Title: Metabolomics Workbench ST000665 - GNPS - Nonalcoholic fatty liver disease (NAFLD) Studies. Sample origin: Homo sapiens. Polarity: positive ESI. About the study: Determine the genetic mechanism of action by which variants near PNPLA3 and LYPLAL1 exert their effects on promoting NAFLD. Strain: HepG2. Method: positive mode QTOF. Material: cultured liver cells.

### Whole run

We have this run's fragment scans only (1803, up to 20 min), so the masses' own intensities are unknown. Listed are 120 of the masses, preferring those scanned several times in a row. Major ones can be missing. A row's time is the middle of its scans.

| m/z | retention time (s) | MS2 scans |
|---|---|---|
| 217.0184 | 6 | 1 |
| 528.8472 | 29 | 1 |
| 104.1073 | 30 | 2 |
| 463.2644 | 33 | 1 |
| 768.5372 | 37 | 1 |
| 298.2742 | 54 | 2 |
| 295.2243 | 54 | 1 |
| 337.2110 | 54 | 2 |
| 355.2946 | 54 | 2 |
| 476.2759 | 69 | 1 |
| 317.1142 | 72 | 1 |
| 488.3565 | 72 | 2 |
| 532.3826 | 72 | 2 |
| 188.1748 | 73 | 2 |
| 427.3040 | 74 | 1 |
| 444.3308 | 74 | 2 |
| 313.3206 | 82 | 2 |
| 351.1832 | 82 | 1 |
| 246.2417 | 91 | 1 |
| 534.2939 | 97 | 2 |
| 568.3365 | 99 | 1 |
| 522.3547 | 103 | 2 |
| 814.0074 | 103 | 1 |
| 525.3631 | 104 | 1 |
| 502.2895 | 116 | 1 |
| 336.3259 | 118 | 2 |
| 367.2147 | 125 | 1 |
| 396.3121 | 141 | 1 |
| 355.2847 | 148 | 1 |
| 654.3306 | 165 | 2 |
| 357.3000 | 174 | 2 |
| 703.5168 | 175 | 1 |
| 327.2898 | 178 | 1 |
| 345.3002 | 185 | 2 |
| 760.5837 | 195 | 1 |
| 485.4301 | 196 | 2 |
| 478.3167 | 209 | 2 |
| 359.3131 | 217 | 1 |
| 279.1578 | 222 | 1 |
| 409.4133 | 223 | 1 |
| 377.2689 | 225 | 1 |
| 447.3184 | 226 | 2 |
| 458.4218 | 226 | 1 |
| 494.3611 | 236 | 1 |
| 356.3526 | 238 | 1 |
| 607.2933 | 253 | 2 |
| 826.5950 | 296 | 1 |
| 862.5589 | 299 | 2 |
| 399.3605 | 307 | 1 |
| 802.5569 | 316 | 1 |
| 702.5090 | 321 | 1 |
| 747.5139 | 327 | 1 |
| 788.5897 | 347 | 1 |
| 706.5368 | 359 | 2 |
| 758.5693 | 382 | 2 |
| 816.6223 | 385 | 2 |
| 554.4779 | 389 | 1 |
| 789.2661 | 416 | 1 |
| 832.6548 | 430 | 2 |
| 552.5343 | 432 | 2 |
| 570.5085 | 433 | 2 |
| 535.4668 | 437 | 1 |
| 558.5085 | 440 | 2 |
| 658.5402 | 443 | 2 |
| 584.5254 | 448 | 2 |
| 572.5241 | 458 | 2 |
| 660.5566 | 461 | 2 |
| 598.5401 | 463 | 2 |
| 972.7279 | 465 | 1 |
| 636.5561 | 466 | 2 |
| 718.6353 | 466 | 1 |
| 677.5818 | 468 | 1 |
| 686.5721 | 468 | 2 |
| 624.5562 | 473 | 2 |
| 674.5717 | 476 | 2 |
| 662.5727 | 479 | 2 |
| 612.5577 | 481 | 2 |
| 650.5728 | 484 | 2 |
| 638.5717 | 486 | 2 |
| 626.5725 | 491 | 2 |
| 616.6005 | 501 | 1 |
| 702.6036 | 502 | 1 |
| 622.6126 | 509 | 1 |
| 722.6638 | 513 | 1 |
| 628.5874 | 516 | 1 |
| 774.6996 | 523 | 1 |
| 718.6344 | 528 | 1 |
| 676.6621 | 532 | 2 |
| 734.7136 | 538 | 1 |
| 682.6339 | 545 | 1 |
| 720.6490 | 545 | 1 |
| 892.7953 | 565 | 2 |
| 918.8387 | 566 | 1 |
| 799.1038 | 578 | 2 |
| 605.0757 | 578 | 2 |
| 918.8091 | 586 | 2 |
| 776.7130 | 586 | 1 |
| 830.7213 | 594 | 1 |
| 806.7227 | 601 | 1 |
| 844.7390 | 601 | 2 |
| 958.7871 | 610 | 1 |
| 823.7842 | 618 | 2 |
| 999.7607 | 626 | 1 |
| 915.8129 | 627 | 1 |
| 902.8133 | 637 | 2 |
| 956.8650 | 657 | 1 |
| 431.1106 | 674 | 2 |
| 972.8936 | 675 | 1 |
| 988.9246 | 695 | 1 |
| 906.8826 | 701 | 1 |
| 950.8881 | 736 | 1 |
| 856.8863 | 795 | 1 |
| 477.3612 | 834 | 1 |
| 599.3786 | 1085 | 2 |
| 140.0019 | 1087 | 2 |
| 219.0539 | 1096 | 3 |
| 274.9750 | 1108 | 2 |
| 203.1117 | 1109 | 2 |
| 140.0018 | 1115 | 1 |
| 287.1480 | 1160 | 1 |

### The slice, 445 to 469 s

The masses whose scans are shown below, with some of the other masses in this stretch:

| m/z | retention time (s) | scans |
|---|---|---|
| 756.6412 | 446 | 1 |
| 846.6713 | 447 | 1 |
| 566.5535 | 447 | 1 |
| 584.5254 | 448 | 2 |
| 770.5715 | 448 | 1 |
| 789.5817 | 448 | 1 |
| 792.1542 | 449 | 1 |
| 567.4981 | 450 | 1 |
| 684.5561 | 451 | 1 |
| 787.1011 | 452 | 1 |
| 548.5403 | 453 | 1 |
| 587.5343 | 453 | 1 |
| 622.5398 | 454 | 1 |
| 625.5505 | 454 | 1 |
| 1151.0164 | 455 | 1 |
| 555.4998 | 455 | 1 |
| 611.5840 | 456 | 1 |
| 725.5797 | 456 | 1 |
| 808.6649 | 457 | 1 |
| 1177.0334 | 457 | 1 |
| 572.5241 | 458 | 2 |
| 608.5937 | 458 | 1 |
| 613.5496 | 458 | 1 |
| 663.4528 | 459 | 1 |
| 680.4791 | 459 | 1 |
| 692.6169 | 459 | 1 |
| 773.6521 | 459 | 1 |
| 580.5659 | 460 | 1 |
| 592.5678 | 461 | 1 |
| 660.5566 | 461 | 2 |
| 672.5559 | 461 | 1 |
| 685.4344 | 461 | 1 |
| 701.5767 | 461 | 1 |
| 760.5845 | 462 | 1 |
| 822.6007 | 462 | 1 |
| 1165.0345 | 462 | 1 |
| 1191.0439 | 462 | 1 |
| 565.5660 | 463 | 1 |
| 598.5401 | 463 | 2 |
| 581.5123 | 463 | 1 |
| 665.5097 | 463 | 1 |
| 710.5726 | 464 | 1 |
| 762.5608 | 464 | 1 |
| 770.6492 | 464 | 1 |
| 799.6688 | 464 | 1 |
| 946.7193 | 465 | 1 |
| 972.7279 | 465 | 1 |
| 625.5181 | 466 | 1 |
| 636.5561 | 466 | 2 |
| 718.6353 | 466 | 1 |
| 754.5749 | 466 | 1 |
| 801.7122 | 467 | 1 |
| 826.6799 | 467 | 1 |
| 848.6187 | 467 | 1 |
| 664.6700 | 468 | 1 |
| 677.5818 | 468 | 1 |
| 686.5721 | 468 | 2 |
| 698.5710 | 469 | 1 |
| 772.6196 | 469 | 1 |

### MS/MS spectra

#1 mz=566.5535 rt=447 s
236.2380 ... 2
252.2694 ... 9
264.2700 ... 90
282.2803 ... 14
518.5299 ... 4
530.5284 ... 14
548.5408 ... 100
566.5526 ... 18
The fragments point to ceramide: Cer 18:1;O2/18:0, C36H71NO3, [M+H]+.
Fragment ions: m/z 252.2694 C17H34N+; m/z 264.2700 C18H34N+; m/z 282.2803 C18H36NO+; m/z 518.5299 C35H68NO+ (loss of CH4O2); m/z 530.5284 C36H68NO+ (loss of 2 H2O); m/z 548.5408 C36H70NO2+ (loss of H2O); m/z 566.5526 precursor

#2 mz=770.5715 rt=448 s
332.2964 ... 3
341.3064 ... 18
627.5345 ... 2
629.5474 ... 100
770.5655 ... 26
PE 38:3, C43H80NO8P, [M+H]+; phosphatidylethanolamine by its class-specific fragments.
Fragment ions: m/z 341.3064 C21H41O3+; m/z 629.5474 C41H73O4+; m/z 770.5655 precursor

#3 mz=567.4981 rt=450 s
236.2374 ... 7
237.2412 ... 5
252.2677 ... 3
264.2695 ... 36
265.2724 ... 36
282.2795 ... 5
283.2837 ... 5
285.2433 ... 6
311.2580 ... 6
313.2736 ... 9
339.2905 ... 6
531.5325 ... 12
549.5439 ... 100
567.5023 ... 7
Ion formula C35H67O5+; adduct and structure open. Much of the strong signal is not assigned to this ion.

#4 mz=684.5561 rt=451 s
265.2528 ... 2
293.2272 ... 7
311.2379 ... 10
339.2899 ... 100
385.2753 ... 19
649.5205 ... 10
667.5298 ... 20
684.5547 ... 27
DG 18:1_22:6, C43H70O5, [M+NH4]+; diacylglycerol by its class-specific fragments.
Fragment ions: m/z 293.2272 C22H29+; m/z 311.2379 C22H31O+; m/z 339.2899 C21H39O3+; m/z 385.2753 C25H37O3+; m/z 649.5205 C43H69O4+ (loss of H2O + NH3); m/z 667.5298 C43H71O5+ (loss of NH3); m/z 684.5547 precursor

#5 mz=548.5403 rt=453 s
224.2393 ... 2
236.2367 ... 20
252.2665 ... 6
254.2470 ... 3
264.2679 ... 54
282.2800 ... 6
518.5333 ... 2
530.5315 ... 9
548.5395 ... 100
Lipid: Cer 36:1;O2 (C36H71NO3, [M+H-H2O]+).
Fragment ions: m/z 236.2367 C16H30N+; m/z 254.2470 C16H32NO+; m/z 264.2679 C18H34N+; m/z 282.2800 C18H36NO+; m/z 518.5333 C35H68NO+ (loss of CH2O); m/z 530.5315 C36H68NO+ (loss of H2O); m/z 548.5395 precursor

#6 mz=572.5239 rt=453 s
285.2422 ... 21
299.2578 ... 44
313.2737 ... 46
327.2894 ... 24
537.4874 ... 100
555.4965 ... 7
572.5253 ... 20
Fragments are those of a diacylglycerol. Mass fits DG 31:0, C34H66O5, as [M+NH4]+.
Fragment ions: m/z 285.2422 C17H33O3+; m/z 299.2578 C18H35O3+; m/z 313.2737 C19H37O3+; m/z 327.2894 C20H39O3+; m/z 537.4874 C34H65O4+ (loss of H2O + NH3); m/z 555.4965 C34H67O5+ (loss of NH3); m/z 572.5253 precursor

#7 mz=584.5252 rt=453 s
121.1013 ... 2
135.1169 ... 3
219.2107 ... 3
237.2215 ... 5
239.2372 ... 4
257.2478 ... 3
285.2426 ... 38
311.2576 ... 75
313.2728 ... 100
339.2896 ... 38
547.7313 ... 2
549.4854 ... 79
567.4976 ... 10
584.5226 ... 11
Lipid: DG 32:1 (C35H66O5, [M+NH4]+). Only the total of carbons and double bonds is known.
Fragment ions: m/z 237.2215 C16H29O+; m/z 285.2426 C17H33O3+; m/z 311.2576 C19H35O3+; m/z 313.2728 C19H37O3+; m/z 339.2896 C21H39O3+; m/z 549.4854 C35H65O4+ (loss of H2O + NH3); m/z 567.4976 C35H67O5+ (loss of NH3); m/z 584.5226 precursor

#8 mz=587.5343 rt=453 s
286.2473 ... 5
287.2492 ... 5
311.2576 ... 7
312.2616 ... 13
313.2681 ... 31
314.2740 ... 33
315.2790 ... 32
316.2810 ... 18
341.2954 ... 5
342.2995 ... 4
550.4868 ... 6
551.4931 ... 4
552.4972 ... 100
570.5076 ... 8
Formula candidates: C34H71N2O5+ 0.69. If right, neutral C34H67NO5, [M+NH4]+. Assuming C34H71N2O5+: fragment formulas: 570.5076 C34H68NO5+, 552.4972 C34H66NO4+, 342.2995 C20H40NO3+, 315.2790 C21H35N2+, 311.2576 C19H35O3+, 287.2492 C19H31N2+. Losses from the precursor: H2O + NH3 to 552.4972.

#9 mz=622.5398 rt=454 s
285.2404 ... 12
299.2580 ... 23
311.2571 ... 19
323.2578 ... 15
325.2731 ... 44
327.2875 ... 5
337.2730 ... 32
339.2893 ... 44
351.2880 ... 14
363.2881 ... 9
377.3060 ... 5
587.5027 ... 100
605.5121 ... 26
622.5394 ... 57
DG 35:3, C38H68O5, [M+NH4]+; diacylglycerol by its class-specific fragments.
Fragment ions: m/z 299.2580 C18H35O3+; m/z 311.2571 C19H35O3+; m/z 323.2578 C20H35O3+; m/z 325.2731 C20H37O3+; m/z 337.2730 C21H37O3+; m/z 339.2893 C21H39O3+; m/z 351.2880 C22H39O3+; m/z 363.2881 C23H39O3+; m/z 377.3060 C24H41O3+; m/z 587.5027 C38H67O4+ (loss of H2O + NH3); m/z 605.5121 C38H69O5+ (loss of NH3); m/z 622.5394 precursor

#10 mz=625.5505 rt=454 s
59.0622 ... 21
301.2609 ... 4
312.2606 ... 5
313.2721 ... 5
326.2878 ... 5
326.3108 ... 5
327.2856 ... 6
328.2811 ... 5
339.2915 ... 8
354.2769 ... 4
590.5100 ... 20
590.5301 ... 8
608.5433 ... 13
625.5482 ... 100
Ion formula C37H73N2O5+; adduct and structure open. Another ion of the same compound would help confirm this.

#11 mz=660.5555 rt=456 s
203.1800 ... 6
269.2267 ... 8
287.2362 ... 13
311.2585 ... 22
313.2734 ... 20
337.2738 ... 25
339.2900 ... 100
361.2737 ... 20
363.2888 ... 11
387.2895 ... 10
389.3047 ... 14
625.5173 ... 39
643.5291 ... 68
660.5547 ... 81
Fragments are those of a diacylglycerol. Mass fits DG 38:5, C41H70O5, as [M+NH4]+. Sum composition; the individual chains are not resolved.
Fragment ions: m/z 203.1800 C15H23+; m/z 269.2267 C20H29+; m/z 287.2362 C20H31O+; m/z 311.2585 C19H35O3+; m/z 313.2734 C19H37O3+; m/z 337.2738 C21H37O3+; m/z 339.2900 C21H39O3+; m/z 361.2737 C23H37O3+; m/z 363.2888 C23H39O3+; m/z 387.2895 C25H39O3+; m/z 389.3047 C25H41O3+; m/z 625.5173 C41H69O4+ (loss of H2O + NH3); m/z 643.5291 C41H71O5+ (loss of NH3); m/z 660.5547 precursor

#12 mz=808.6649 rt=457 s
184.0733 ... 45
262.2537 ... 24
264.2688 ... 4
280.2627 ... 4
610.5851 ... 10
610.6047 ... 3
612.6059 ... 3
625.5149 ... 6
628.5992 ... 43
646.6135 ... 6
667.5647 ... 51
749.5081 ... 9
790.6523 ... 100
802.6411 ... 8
Losses from the precursor: H2O to 790.6523, C6H12O6 to 628.5992.

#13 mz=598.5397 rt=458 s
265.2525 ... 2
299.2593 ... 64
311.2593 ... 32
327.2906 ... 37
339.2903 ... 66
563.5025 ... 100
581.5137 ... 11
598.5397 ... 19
Level 3: DG 33:1 | C36H68O5 | [M+NH4]+.
Fragment ions: m/z 299.2593 C18H35O3+; m/z 311.2593 C19H35O3+; m/z 327.2906 C20H39O3+; m/z 339.2903 C21H39O3+; m/z 563.5025 C36H67O4+ (loss of H2O + NH3); m/z 581.5137 C36H69O5+ (loss of NH3); m/z 598.5397 precursor

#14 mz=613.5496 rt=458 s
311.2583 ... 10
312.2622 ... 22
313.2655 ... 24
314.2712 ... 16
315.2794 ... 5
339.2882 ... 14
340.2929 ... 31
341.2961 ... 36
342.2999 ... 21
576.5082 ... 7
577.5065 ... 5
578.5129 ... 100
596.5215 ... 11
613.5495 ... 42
Losses from the precursor: NH3 to 596.5215, H2O + NH3 to 578.5129.

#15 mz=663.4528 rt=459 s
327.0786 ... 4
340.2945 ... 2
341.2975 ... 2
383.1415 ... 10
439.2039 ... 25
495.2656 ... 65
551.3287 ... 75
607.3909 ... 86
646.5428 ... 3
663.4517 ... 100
Tris(2,4-di-tert-butylphenyl)phosphate, C42H63O4P, [M+H]+, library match (level 2). SMILES CC(C)(C)c1ccc(OP(=O)(Oc2ccc(C(C)(C)C)cc2C(C)(C)C)Oc2ccc(C(C)(C)C)cc2C(C)(C)C)c(C(C)(C)C)c1.
Fragment ions: m/z 383.1415 C22H24O4P+; m/z 439.2039 C26H32O4P+; m/z 495.2656 C30H40O4P+; m/z 551.3287 C34H48O4P+; m/z 607.3909 C38H56O4P+ (loss of C4H8); m/z 663.4517 precursor

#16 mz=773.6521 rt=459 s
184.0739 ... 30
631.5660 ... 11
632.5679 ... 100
[M+H]+ of SM 39:1;O2, C44H89N2O6P.
Fragment ions: m/z 184.0739 C5H15NO4P+

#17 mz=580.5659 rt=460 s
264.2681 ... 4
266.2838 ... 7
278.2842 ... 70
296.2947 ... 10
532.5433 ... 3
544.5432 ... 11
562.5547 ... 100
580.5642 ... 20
A weak lead: Cer 37:1;O2, C37H73NO3, [M+H]+.
Fragment ions: m/z 264.2681 C18H34N+; m/z 266.2838 C18H36N+; m/z 278.2842 C19H36N+; m/z 296.2947 C19H38NO+; m/z 544.5432 C37H70NO+ (loss of 2 H2O); m/z 562.5547 C37H72NO2+ (loss of H2O); m/z 580.5642 precursor

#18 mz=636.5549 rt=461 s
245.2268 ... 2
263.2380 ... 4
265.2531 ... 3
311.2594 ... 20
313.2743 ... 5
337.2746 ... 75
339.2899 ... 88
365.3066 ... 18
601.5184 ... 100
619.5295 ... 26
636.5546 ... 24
DG 18:1_18:2, C39H70O5, [M+NH4]+; diacylglycerol by its class-specific fragments. Chain lengths come from the fragments; sn-positions and double-bond positions are open.
Fragment ions: m/z 263.2380 C18H31O+; m/z 311.2594 C19H35O3+; m/z 313.2743 C19H37O3+; m/z 337.2746 C21H37O3+; m/z 339.2899 C21H39O3+; m/z 365.3066 C23H41O3+; m/z 601.5184 C39H69O4+ (loss of H2O + NH3); m/z 619.5295 C39H71O5+ (loss of NH3); m/z 636.5546 precursor

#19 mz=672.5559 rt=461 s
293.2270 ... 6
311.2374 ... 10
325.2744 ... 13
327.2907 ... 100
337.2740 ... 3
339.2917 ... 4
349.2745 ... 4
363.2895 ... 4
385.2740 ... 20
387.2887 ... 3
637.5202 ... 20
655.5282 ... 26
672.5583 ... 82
Fragments are those of a diacylglycerol. Mass fits DG 17:0_22:6, C42H70O5, as [M+NH4]+.
Fragment ions: m/z 293.2270 C22H29+; m/z 311.2374 C22H31O+; m/z 325.2744 C20H37O3+; m/z 327.2907 C20H39O3+; m/z 339.2917 C21H39O3+; m/z 349.2745 C22H37O3+; m/z 363.2895 C23H39O3+; m/z 385.2740 C25H37O3+; m/z 637.5202 C42H69O4+ (loss of H2O + NH3); m/z 655.5282 C42H71O5+ (loss of NH3); m/z 672.5583 precursor

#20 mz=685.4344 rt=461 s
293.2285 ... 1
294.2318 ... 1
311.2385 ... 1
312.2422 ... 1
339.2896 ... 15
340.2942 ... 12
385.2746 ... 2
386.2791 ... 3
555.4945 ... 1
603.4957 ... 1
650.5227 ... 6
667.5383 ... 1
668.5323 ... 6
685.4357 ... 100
Comes out with scan 15, and the two masses fit one molecule, C42H63O4P, as [M+H]+ there and [M+Na]+ here. That would make the ion C42H63NaO4P+.

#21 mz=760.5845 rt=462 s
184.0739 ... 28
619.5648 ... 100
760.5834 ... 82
Ion formula C42H83NO8P+; adduct and structure open. Likely class: Glycerophospholipids.
Fragment ions: m/z 184.0739 C5H15NO4P+; m/z 619.5648 C40H75O4+; m/z 760.5834 precursor

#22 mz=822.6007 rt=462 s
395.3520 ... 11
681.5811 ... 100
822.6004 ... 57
Ion formula C47H85NO8P+; adduct and structure open.

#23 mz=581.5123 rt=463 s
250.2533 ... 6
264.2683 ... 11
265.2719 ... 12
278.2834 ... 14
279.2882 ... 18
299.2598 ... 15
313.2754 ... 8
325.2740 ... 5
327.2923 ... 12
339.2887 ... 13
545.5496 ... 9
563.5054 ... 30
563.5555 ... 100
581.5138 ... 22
Comes out with scan 13, and the two masses fit one molecule, C36H68O5, as [M+NH4]+ there and [M+H]+ here. So this ion is probably C36H69O5+.

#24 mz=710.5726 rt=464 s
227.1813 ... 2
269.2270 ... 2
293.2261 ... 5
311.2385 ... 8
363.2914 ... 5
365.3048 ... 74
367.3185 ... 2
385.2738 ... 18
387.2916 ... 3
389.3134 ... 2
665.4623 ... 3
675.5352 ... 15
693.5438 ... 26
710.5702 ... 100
The fragments point to diacylglycerol: DG 20:2_22:6, C45H72O5, [M+NH4]+. Double-bond positions are not determined.
Fragment ions: m/z 293.2261 C22H29+; m/z 311.2385 C22H31O+; m/z 363.2914 C23H39O3+; m/z 365.3048 C23H41O3+; m/z 385.2738 C25H37O3+; m/z 675.5352 C45H71O4+ (loss of H2O + NH3); m/z 693.5438 C45H73O5+ (loss of NH3); m/z 710.5702 precursor

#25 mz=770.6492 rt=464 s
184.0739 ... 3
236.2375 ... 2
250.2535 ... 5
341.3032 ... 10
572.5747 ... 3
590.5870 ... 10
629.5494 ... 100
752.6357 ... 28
Ion formula C45H88NO8+; adduct and structure open.

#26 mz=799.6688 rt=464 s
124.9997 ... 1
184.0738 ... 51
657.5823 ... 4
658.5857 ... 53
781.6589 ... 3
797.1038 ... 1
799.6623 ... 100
SM 41:2;O2, C46H91N2O6P, [M+H]+; sphingomyelin by its class-specific fragments.
Fragment ions: m/z 184.0738 C5H15NO4P+; m/z 781.6589 C46H90N2O5P+ (loss of H2O); m/z 799.6623 precursor

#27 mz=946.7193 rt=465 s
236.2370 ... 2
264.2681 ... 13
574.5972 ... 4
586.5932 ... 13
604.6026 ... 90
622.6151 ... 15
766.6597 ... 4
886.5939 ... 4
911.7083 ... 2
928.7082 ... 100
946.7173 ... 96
Likely formula C52H99NO13 ([M+H]+, ion C52H100NO13+).
Fragment ions: m/z 264.2681 C18H34N+; m/z 586.5932 C40H76NO+; m/z 604.6026 C40H78NO2+; m/z 622.6151 C40H80NO3+; m/z 928.7082 C52H98NO12+ (loss of H2O); m/z 946.7173 precursor

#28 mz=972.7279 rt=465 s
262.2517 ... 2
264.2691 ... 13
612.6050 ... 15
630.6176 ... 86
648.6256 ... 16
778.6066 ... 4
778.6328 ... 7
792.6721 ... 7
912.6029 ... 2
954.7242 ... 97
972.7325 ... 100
Hex2Cer 18:1;O2/24:1, C54H101NO13, [M+H]+ (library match).
Fragment ions: m/z 264.2691 C18H34N+; m/z 630.6176 C42H80NO2+; m/z 954.7242 C54H100NO12+ (loss of H2O); m/z 972.7325 precursor

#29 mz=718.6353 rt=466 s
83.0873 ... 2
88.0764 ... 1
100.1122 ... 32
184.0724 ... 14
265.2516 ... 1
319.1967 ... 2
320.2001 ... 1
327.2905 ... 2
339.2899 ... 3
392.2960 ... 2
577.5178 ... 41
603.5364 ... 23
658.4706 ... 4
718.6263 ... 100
Formula candidates: C45H84NO5+ 0.70. Assuming C45H84NO5+: assigned ions: 603.5364 C39H71O4+, 577.5178 C37H69O4+, 392.2960 C27H38NO+, 339.2899 C21H39O3+, 327.2905 C20H39O3+.

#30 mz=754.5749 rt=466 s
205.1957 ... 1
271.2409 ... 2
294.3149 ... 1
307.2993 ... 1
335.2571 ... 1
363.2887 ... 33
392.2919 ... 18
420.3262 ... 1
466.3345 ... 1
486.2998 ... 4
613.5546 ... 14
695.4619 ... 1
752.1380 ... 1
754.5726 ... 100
A weak lead: PE O-38:4, C43H80NO7P, [M+H]+.
Fragment ions: m/z 271.2409 C20H31+; m/z 307.2993 C21H39O+; m/z 335.2571 C21H35O3+; m/z 363.2887 C23H39O3+; m/z 392.2919 C20H43NO4P+; m/z 420.3262 C22H47NO4P+; m/z 486.2998 C25H45NO6P+; m/z 613.5546 C41H73O3+; m/z 754.5726 precursor

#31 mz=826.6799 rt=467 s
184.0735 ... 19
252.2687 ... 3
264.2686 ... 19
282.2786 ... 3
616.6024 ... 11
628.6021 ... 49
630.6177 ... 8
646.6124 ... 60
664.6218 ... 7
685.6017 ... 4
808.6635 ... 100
Likely formula C48H91NO9 ([M+H]+, ion C48H92NO9+).
Fragment ions: m/z 264.2686 C18H34N+; m/z 616.6024 C41H78NO2+; m/z 628.6021 C42H78NO2+; m/z 630.6177 C42H80NO2+; m/z 646.6124 C42H80NO3+; m/z 664.6218 C42H82NO4+; m/z 808.6635 C48H90NO8+ (loss of H2O)

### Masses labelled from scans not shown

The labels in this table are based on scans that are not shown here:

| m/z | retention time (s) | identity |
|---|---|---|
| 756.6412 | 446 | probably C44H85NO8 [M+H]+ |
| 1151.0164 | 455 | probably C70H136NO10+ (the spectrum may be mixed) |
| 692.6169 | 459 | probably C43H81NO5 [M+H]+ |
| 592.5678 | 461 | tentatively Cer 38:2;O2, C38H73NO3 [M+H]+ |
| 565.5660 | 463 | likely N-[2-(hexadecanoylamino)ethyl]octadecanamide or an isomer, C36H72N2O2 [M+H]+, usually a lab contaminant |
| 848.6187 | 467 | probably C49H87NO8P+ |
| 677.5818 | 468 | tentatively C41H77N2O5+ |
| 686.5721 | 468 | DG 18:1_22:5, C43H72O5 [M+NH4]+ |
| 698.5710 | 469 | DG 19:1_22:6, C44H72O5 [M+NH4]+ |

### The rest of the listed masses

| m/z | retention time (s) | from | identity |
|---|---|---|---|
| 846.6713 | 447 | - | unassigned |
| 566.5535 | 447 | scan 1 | Cer 18:1;O2/18:0, C36H71NO3 [M+H]+ |
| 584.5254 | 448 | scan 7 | DG 32:1, C35H66O5 [M+NH4]+ |
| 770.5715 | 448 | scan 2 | PE 38:3, C43H80NO8P [M+H]+ |
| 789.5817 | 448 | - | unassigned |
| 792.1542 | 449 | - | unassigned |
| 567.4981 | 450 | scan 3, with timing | probably [M+H]+ of the molecule that gives 584.5254 (DG 32:1) |
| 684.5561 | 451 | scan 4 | DG 18:1_22:6, C43H70O5 [M+NH4]+ |
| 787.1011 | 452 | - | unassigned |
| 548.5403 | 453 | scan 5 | Cer 36:1;O2, C36H71NO3 [M+H-H2O]+ |
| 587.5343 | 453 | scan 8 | unassigned |
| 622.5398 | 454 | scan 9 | DG 35:3, C38H68O5 [M+NH4]+ |
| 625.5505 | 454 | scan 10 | probably C37H73N2O5+ |
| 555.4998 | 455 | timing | probably [M+H]+ of the molecule that gives 572.5241 (DG 31:0) |
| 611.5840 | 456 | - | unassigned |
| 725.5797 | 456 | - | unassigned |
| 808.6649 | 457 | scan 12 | unassigned |
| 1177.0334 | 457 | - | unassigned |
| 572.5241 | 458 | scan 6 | DG 31:0, C34H66O5 [M+NH4]+ |
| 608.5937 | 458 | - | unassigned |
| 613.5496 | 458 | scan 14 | unassigned |
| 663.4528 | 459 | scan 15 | putatively Tris(2,4-di-tert-butylphenyl)phosphate, C42H63O4P [M+H]+, usually a lab contaminant |
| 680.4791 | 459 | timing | probably [M+NH4]+ of the molecule that gives 663.4528 (putatively Tris(2,4-di-tert-butylphenyl)phosphate), usually a lab contaminant |
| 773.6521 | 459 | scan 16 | SM 39:1;O2, C44H89N2O6P [M+H]+ |
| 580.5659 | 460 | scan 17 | tentatively Cer 37:1;O2, C37H73NO3 [M+H]+ |
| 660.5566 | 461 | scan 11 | DG 38:5, C41H70O5 [M+NH4]+ |
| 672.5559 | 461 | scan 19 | DG 17:0_22:6, C42H70O5 [M+NH4]+ |
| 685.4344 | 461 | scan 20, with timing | probably [M+Na]+ of the molecule that gives 663.4528 (putatively Tris(2,4-di-tert-butylphenyl)phosphate), usually a lab contaminant |
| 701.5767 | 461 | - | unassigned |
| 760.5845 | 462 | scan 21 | C42H83NO8P+ |
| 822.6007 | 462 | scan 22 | probably C47H85NO8P+ |
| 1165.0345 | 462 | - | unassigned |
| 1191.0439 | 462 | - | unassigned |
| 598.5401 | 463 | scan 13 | DG 33:1, C36H68O5 [M+NH4]+ |
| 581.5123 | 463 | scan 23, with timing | probably [M+H]+ of the molecule that gives 598.5401 (DG 33:1) |
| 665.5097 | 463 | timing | probably [M+Na]+ of the molecule that gives 660.5566 (DG 38:5) |
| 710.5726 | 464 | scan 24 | DG 20:2_22:6, C45H72O5 [M+NH4]+ |
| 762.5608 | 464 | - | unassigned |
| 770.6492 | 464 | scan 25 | probably C45H88NO8+ |
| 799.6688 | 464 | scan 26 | SM 41:2;O2, C46H91N2O6P [M+H]+ |
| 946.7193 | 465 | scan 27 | probably C52H99NO13 [M+H]+ |
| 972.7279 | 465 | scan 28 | putatively Hex2Cer 18:1;O2/24:1, C54H101NO13 [M+H]+ |
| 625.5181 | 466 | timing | probably [M+H-H2O]+ of the molecule that gives 660.5566 (DG 38:5) |
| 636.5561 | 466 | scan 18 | DG 18:1_18:2, C39H70O5 [M+NH4]+ |
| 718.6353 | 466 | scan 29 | unassigned |
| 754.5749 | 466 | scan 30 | tentatively PE O-38:4, C43H80NO7P [M+H]+ |
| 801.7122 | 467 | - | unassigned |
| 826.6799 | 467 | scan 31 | probably C48H91NO9 [M+H]+ |
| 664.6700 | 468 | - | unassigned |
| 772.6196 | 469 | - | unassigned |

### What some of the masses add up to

- At 448 s, 2 masses probably come from one molecule, DG 32:1 (C35H66O5): 584.5254 [M+NH4]+ and 567.4981 [M+H]+.
- At 458 s, 2 masses probably come from one molecule, DG 31:0 (C34H66O5): 572.5241 [M+NH4]+ and 555.4998 [M+H]+.
- At 459 s, 3 masses probably come from one molecule, putatively Tris(2,4-di-tert-butylphenyl)phosphate (C42H63O4P), usually a lab contaminant: 663.4528 [M+H]+, 685.4344 [M+Na]+ and 680.4791 [M+NH4]+.
- At 461 s, 3 masses probably come from one molecule, DG 38:5 (C41H70O5): 660.5566 [M+NH4]+, 665.5097 [M+Na]+ and 625.5181 [M+H-H2O]+.
- At 463 s, 2 masses probably come from one molecule, DG 33:1 (C36H68O5): 598.5401 [M+NH4]+ and 581.5123 [M+H]+.